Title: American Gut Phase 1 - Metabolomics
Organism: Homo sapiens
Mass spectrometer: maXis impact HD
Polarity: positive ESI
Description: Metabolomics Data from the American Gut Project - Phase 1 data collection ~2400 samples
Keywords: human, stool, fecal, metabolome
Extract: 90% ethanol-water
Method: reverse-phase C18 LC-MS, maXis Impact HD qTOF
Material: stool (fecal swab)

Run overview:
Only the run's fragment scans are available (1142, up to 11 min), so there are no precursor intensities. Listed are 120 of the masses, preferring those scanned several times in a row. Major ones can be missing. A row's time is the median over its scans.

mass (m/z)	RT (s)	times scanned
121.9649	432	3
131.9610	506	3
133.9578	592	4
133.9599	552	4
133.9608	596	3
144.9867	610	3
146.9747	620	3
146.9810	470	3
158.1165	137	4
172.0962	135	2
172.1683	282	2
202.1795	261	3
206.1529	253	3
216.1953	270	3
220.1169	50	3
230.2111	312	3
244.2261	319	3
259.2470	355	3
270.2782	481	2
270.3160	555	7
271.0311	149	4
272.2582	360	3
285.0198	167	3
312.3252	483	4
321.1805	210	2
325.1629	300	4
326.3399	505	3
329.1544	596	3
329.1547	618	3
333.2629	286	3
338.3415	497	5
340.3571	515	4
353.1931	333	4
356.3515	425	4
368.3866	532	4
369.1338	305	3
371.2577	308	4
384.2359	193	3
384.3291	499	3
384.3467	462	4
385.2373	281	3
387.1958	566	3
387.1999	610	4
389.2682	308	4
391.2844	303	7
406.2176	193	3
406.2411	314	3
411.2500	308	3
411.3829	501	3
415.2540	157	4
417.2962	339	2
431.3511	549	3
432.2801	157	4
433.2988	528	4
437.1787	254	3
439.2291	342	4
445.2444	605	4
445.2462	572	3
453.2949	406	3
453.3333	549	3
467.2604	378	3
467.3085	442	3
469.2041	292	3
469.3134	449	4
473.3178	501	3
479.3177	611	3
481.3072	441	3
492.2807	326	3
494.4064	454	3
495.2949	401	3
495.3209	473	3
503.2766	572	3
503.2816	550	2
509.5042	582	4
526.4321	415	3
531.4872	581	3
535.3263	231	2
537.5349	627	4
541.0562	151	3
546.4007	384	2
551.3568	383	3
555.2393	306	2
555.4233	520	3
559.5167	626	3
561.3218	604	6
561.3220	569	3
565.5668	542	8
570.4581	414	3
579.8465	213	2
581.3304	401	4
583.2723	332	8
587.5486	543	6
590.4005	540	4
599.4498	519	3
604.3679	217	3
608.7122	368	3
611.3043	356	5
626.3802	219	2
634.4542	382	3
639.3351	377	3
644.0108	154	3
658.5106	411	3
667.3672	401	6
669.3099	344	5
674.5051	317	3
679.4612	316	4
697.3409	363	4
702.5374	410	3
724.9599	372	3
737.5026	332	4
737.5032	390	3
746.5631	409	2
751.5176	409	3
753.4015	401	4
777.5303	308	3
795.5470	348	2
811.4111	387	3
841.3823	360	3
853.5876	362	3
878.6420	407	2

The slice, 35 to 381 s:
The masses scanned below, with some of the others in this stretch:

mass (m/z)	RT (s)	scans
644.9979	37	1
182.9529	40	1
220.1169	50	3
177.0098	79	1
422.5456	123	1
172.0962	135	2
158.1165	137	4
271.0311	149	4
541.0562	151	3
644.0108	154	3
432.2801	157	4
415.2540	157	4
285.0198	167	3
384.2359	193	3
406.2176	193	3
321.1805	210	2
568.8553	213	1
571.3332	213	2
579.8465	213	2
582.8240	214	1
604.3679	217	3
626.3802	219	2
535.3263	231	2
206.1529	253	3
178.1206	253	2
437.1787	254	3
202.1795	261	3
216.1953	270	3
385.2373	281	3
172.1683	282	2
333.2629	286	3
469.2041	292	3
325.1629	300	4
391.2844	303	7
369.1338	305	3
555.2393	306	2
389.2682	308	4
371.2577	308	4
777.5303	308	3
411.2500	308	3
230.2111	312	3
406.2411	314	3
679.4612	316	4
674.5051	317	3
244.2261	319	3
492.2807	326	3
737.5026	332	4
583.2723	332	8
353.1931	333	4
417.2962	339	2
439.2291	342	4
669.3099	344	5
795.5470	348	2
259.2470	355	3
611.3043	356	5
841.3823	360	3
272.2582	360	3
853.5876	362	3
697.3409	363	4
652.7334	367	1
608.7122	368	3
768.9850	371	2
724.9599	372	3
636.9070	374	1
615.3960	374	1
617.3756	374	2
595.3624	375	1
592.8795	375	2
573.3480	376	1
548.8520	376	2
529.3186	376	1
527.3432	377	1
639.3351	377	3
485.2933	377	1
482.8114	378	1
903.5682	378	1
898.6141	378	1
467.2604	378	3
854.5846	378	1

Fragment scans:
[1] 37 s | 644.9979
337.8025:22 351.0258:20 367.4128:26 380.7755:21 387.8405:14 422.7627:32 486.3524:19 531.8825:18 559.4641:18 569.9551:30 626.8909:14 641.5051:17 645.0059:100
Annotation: Likely inorganic or metal-containing ion.

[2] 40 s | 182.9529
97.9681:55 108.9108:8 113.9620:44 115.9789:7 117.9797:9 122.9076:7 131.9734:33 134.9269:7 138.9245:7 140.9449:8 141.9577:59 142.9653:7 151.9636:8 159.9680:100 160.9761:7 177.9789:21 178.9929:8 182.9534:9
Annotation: Likely inorganic or metal-containing ion.

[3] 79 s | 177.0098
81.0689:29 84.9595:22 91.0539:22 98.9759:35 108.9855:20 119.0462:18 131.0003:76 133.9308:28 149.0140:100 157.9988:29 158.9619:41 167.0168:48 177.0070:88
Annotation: Neutral losses: CO to 149.0140.

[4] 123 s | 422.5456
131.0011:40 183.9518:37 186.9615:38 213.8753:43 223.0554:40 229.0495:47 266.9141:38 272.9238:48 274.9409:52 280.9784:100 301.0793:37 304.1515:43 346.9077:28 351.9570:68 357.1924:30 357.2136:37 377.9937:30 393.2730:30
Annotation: Likely inorganic or metal-containing ion.

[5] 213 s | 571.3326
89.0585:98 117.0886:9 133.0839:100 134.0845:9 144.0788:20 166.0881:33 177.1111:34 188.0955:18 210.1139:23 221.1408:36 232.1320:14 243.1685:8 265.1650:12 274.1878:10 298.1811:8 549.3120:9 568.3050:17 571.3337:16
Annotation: Ion formula probably C26H51O13+. Another ion of the same compound would help confirm this.

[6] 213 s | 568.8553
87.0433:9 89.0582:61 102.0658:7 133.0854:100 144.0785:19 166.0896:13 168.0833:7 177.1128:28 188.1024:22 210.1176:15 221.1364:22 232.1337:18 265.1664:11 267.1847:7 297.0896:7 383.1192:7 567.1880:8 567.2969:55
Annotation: By mass alone: 102.0658 C3H8N3O+, 87.0433 C4H7O2+.

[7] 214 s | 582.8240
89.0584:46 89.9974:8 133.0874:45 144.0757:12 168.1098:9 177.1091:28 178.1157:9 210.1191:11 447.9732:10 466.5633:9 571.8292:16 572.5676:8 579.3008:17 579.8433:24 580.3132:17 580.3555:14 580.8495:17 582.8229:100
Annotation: By mass alone: 144.0757 C5H10N3O2+.

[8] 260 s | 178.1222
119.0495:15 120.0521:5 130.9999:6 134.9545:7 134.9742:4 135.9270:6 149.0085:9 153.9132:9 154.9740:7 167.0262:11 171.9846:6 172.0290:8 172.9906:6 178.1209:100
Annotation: Ion formula probably C11H16NO+.

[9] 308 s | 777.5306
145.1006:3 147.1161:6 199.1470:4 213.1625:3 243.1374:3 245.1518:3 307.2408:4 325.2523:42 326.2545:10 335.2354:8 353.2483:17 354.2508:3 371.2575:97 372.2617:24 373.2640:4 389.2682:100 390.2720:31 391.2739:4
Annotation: Ion formula C48H73O8+; adduct and structure open.
Fragment ions: 147.1161: C11H15+; 199.1470: C15H19+; 307.2408: C23H31+; 325.2523: C23H33O+; 335.2354: C24H31O+; 353.2483: C24H33O2+; 371.2575: C24H35O3+; 389.2682: C24H37O4+

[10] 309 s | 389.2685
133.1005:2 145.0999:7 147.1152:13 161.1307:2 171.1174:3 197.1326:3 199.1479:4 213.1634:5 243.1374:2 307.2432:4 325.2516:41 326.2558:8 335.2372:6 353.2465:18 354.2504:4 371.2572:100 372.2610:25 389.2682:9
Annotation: Ion formula C24H37O4+; adduct and structure open. Likely class: Steroids and steroid derivatives.
Fragment ions: 145.0999: C11H13+; 213.1634: C16H21+; 307.2432: C23H31+; 325.2516: C23H33O+ loss of CH2O2 + H2O; 335.2372: C24H31O+ loss of 3 H2O; 353.2465: C24H33O2+ loss of 2 H2O; 371.2572: C24H35O3+ loss of H2O; 389.2682: precursor

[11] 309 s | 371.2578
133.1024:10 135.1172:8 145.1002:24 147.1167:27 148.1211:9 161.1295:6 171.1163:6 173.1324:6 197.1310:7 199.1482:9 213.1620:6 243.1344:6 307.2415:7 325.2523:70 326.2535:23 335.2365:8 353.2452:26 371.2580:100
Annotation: Ion formula C24H35O3+; adduct and structure open. Likely class: Steroids and steroid derivatives.
Fragment ions: 135.1172: C10H15+; 145.1002: C11H13+; 147.1167: C11H15+; 171.1163: C13H15+; 173.1324: C13H17+; 197.1310: C15H17+; 199.1482: C15H19+; 213.1620: C16H21+; 307.2415: C23H31+ loss of CH2O2 + H2O; 325.2523: C23H33O+ loss of CH2O2; 335.2365: C24H31O+ loss of 2 H2O; 353.2452: C24H33O2+ loss of H2O; 371.2580: precursor

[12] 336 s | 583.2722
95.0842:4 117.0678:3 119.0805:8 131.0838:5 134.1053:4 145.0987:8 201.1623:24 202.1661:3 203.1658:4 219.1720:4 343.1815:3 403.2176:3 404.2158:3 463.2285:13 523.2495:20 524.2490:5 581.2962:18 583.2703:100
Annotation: Ion formula C27H44NaO12+; adduct and structure open.
Fragment ions: 201.1623: C15H21+; 219.1720: C13H24NaO+; 403.2176: C16H35O11+; 404.2158: C21H33NaO6+•; 463.2285: C23H36NaO8+; 523.2495: C25H40NaO10+ loss of C2H4O2; 583.2703: precursor

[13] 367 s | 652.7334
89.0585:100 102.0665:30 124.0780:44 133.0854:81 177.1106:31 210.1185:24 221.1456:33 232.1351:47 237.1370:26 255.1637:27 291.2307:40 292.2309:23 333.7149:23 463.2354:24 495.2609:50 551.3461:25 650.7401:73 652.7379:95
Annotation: By mass alone: 89.0585 C4H9O2+. Possible markers: 89.0585 (polyethylene glycol unit).

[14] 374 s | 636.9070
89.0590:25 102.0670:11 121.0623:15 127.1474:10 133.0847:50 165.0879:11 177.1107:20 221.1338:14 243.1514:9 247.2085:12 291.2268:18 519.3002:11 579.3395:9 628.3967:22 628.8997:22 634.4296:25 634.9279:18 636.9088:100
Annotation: By mass alone: 127.1474 C9H19+, 89.0590 C4H9O2+. Possible markers: 89.0590 (polyethylene glycol unit).

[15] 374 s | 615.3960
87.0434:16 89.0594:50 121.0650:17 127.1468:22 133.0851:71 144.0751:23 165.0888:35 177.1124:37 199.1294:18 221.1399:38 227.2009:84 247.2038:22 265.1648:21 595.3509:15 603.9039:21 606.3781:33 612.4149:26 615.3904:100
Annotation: Ion formula probably C29H59O13+.

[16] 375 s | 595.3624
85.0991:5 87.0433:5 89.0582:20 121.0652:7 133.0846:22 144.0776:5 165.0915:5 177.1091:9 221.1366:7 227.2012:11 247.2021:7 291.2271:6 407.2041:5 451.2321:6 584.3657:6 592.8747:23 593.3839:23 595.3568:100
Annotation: By mass alone: 165.0915 C10H13O2+, 121.0652 C8H9O+, 87.0433 C4H7O2+.

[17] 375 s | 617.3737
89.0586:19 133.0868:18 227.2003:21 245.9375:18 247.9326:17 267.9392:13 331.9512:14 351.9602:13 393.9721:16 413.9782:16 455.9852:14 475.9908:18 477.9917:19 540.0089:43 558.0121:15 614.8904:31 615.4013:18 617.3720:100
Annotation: By mass alone: 89.0586 C4H9O2+. Possible markers: 89.0586 (polyethylene glycol unit).

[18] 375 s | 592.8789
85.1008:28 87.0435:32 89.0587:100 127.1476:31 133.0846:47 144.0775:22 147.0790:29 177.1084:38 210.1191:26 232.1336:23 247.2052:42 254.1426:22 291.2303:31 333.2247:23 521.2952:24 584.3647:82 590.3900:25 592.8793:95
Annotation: By mass alone: 127.1476 C9H19+, 89.0587 C4H9O2+, 87.0435 C4H7O2+, 85.1008 C6H13+. Possible markers: 89.0587 (polyethylene glycol unit).

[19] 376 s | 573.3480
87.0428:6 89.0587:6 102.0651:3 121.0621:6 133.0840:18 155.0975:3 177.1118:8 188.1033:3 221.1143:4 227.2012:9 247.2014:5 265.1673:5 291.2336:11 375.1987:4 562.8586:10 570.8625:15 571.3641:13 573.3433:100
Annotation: By mass alone: 102.0651 C3H8N3O+, 89.0587 C4H9O2+. Possible markers: 89.0587 (polyethylene glycol unit).

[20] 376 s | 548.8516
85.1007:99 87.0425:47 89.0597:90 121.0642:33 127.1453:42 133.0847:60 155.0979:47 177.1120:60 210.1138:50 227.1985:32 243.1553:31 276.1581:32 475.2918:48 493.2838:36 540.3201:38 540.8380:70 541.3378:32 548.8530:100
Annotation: By mass alone: 89.0597 C4H9O2+, 85.1007 C6H13+. Possible markers: 89.0597 (polyethylene glycol unit).

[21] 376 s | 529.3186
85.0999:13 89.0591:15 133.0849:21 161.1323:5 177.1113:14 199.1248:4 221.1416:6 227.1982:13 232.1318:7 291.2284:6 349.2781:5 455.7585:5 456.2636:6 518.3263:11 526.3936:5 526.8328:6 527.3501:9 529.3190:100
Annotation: By mass alone: 161.1323 C12H17+, 89.0591 C4H9O2+. Possible markers: 89.0591 (polyethylene glycol unit).

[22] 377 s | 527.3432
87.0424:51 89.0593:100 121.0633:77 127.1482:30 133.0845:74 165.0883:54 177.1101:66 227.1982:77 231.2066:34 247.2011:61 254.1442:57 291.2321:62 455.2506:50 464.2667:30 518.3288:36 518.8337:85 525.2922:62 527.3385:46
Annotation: By mass alone: 127.1482 C9H19+, 89.0593 C4H9O2+. Possible markers: 89.0593 (polyethylene glycol unit).

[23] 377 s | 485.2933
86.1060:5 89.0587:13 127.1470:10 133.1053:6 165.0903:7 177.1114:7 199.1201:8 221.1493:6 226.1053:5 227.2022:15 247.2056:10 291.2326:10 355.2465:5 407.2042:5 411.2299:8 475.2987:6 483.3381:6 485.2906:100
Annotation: By mass alone: 127.1470 C9H19+, 89.0587 C4H9O2+. Possible markers: 89.0587 (polyethylene glycol unit).

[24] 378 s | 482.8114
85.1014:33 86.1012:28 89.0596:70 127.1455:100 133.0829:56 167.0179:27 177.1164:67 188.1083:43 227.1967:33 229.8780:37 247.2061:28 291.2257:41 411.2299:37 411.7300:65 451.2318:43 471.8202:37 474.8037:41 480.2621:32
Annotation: By mass alone: 89.0596 C4H9O2+, 85.1014 C6H13+. Possible markers: 89.0596 (polyethylene glycol unit).

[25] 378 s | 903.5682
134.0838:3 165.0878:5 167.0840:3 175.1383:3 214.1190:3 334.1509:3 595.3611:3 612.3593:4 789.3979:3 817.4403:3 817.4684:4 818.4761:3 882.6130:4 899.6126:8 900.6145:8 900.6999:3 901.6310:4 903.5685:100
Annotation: Ion formula probably C45H84NaO16+. Another ion of the same compound would help confirm this.

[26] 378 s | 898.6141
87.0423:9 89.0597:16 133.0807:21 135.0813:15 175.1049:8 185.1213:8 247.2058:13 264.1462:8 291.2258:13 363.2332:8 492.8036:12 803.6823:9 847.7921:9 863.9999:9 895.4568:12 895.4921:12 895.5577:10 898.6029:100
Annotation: Ion formula probably C45H88NO16+. A better scan would help confirm this.

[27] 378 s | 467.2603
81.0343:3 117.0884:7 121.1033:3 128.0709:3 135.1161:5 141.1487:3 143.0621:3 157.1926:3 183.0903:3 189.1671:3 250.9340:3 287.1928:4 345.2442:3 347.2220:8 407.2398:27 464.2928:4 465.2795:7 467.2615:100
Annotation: Ion formula probably C23H40NaO8+.

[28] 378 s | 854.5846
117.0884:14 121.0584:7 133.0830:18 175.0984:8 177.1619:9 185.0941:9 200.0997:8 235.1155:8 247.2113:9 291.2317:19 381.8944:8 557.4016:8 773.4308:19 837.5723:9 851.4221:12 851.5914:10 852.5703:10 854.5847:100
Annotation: Ion formula probably C43H84NO15+. A better scan would help confirm this.

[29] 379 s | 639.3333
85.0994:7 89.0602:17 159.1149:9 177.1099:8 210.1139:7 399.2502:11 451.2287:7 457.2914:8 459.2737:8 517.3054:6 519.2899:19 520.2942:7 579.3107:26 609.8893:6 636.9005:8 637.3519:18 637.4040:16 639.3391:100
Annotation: Neutral losses: C2H4O2 to 579.3107. By mass alone: 89.0602 C4H9O2+. Possible markers: 89.0602 (polyethylene glycol unit).

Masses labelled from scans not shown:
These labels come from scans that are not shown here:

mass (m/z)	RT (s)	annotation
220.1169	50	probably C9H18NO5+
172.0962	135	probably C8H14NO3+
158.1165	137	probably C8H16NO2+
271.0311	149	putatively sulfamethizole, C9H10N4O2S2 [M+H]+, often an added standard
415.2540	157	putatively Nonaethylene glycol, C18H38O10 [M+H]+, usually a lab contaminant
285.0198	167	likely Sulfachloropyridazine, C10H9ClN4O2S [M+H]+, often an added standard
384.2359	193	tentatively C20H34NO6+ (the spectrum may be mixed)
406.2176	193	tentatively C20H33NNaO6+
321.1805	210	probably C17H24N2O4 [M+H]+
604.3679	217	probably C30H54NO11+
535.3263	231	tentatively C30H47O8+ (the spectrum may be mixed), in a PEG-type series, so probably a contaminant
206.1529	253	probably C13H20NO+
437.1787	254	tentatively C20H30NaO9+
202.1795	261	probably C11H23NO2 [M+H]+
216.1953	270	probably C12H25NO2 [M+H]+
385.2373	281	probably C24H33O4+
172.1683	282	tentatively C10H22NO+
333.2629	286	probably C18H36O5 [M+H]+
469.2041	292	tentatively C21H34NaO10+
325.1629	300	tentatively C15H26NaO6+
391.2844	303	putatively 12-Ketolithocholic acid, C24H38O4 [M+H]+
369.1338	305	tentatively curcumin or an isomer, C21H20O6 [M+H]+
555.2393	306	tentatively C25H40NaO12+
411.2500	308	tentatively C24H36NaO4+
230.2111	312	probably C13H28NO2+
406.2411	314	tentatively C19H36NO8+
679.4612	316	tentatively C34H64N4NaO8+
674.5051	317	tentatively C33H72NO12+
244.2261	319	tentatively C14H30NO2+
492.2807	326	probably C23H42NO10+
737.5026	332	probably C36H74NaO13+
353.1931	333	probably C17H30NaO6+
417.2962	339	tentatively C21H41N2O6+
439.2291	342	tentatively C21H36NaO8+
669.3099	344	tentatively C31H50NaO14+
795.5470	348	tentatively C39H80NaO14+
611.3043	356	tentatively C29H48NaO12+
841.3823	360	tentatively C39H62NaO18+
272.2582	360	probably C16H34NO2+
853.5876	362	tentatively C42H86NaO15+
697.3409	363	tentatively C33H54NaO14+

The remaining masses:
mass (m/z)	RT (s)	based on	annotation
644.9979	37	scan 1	probably an inorganic or metal-containing ion
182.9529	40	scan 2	probably an inorganic or metal-containing ion
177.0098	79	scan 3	unknown
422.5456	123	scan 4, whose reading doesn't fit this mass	unknown
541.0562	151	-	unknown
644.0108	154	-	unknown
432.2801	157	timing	probably [M+NH4]+ of the molecule that gives 415.2540 (putatively Nonaethylene glycol), usually a lab contaminant
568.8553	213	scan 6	unknown
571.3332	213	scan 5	tentatively C26H51O13+, in a PEG-type series, so probably a contaminant
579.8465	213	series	probably an ethoxylated polymer, in a series with steps of C2H4O
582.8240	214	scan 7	unknown
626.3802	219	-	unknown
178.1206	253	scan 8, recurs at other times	tentatively C11H16NO+ (perhaps background, or a peak's tail)
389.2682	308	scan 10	C24H37O4+
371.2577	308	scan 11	C24H35O3+
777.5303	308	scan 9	C48H73O8+
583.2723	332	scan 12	C27H44NaO12+
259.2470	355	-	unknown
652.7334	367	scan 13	unknown
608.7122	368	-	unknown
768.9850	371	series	probably an ethoxylated polymer, in a series with steps of C2H4O
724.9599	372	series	probably an ethoxylated polymer, in a series with steps of C2H4O
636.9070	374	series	probably an ethoxylated polymer, in a series with steps of C2H4O
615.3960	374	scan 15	tentatively C29H59O13+
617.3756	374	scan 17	unknown
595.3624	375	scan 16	unknown
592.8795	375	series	probably an ethoxylated polymer, in a series with steps of C2H4O
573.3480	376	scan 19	unknown
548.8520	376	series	probably an ethoxylated polymer, in a series with steps of C2H4O
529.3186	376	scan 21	unknown
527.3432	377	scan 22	unknown
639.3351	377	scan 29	unknown
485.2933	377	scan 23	unknown
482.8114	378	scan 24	unknown
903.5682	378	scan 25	tentatively C45H84NaO16+
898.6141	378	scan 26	tentatively C45H88NO16+, in a PEG-type series, so probably a contaminant
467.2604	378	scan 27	tentatively C23H40NaO8+
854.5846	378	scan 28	tentatively C43H84NO15+, in a PEG-type series, so probably a contaminant

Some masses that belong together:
- At 157 s, 2 masses probably come from one molecule, putatively Nonaethylene glycol (C18H38O10), usually a lab contaminant: 415.2540 [M+H]+ and 432.2801 [M+NH4]+.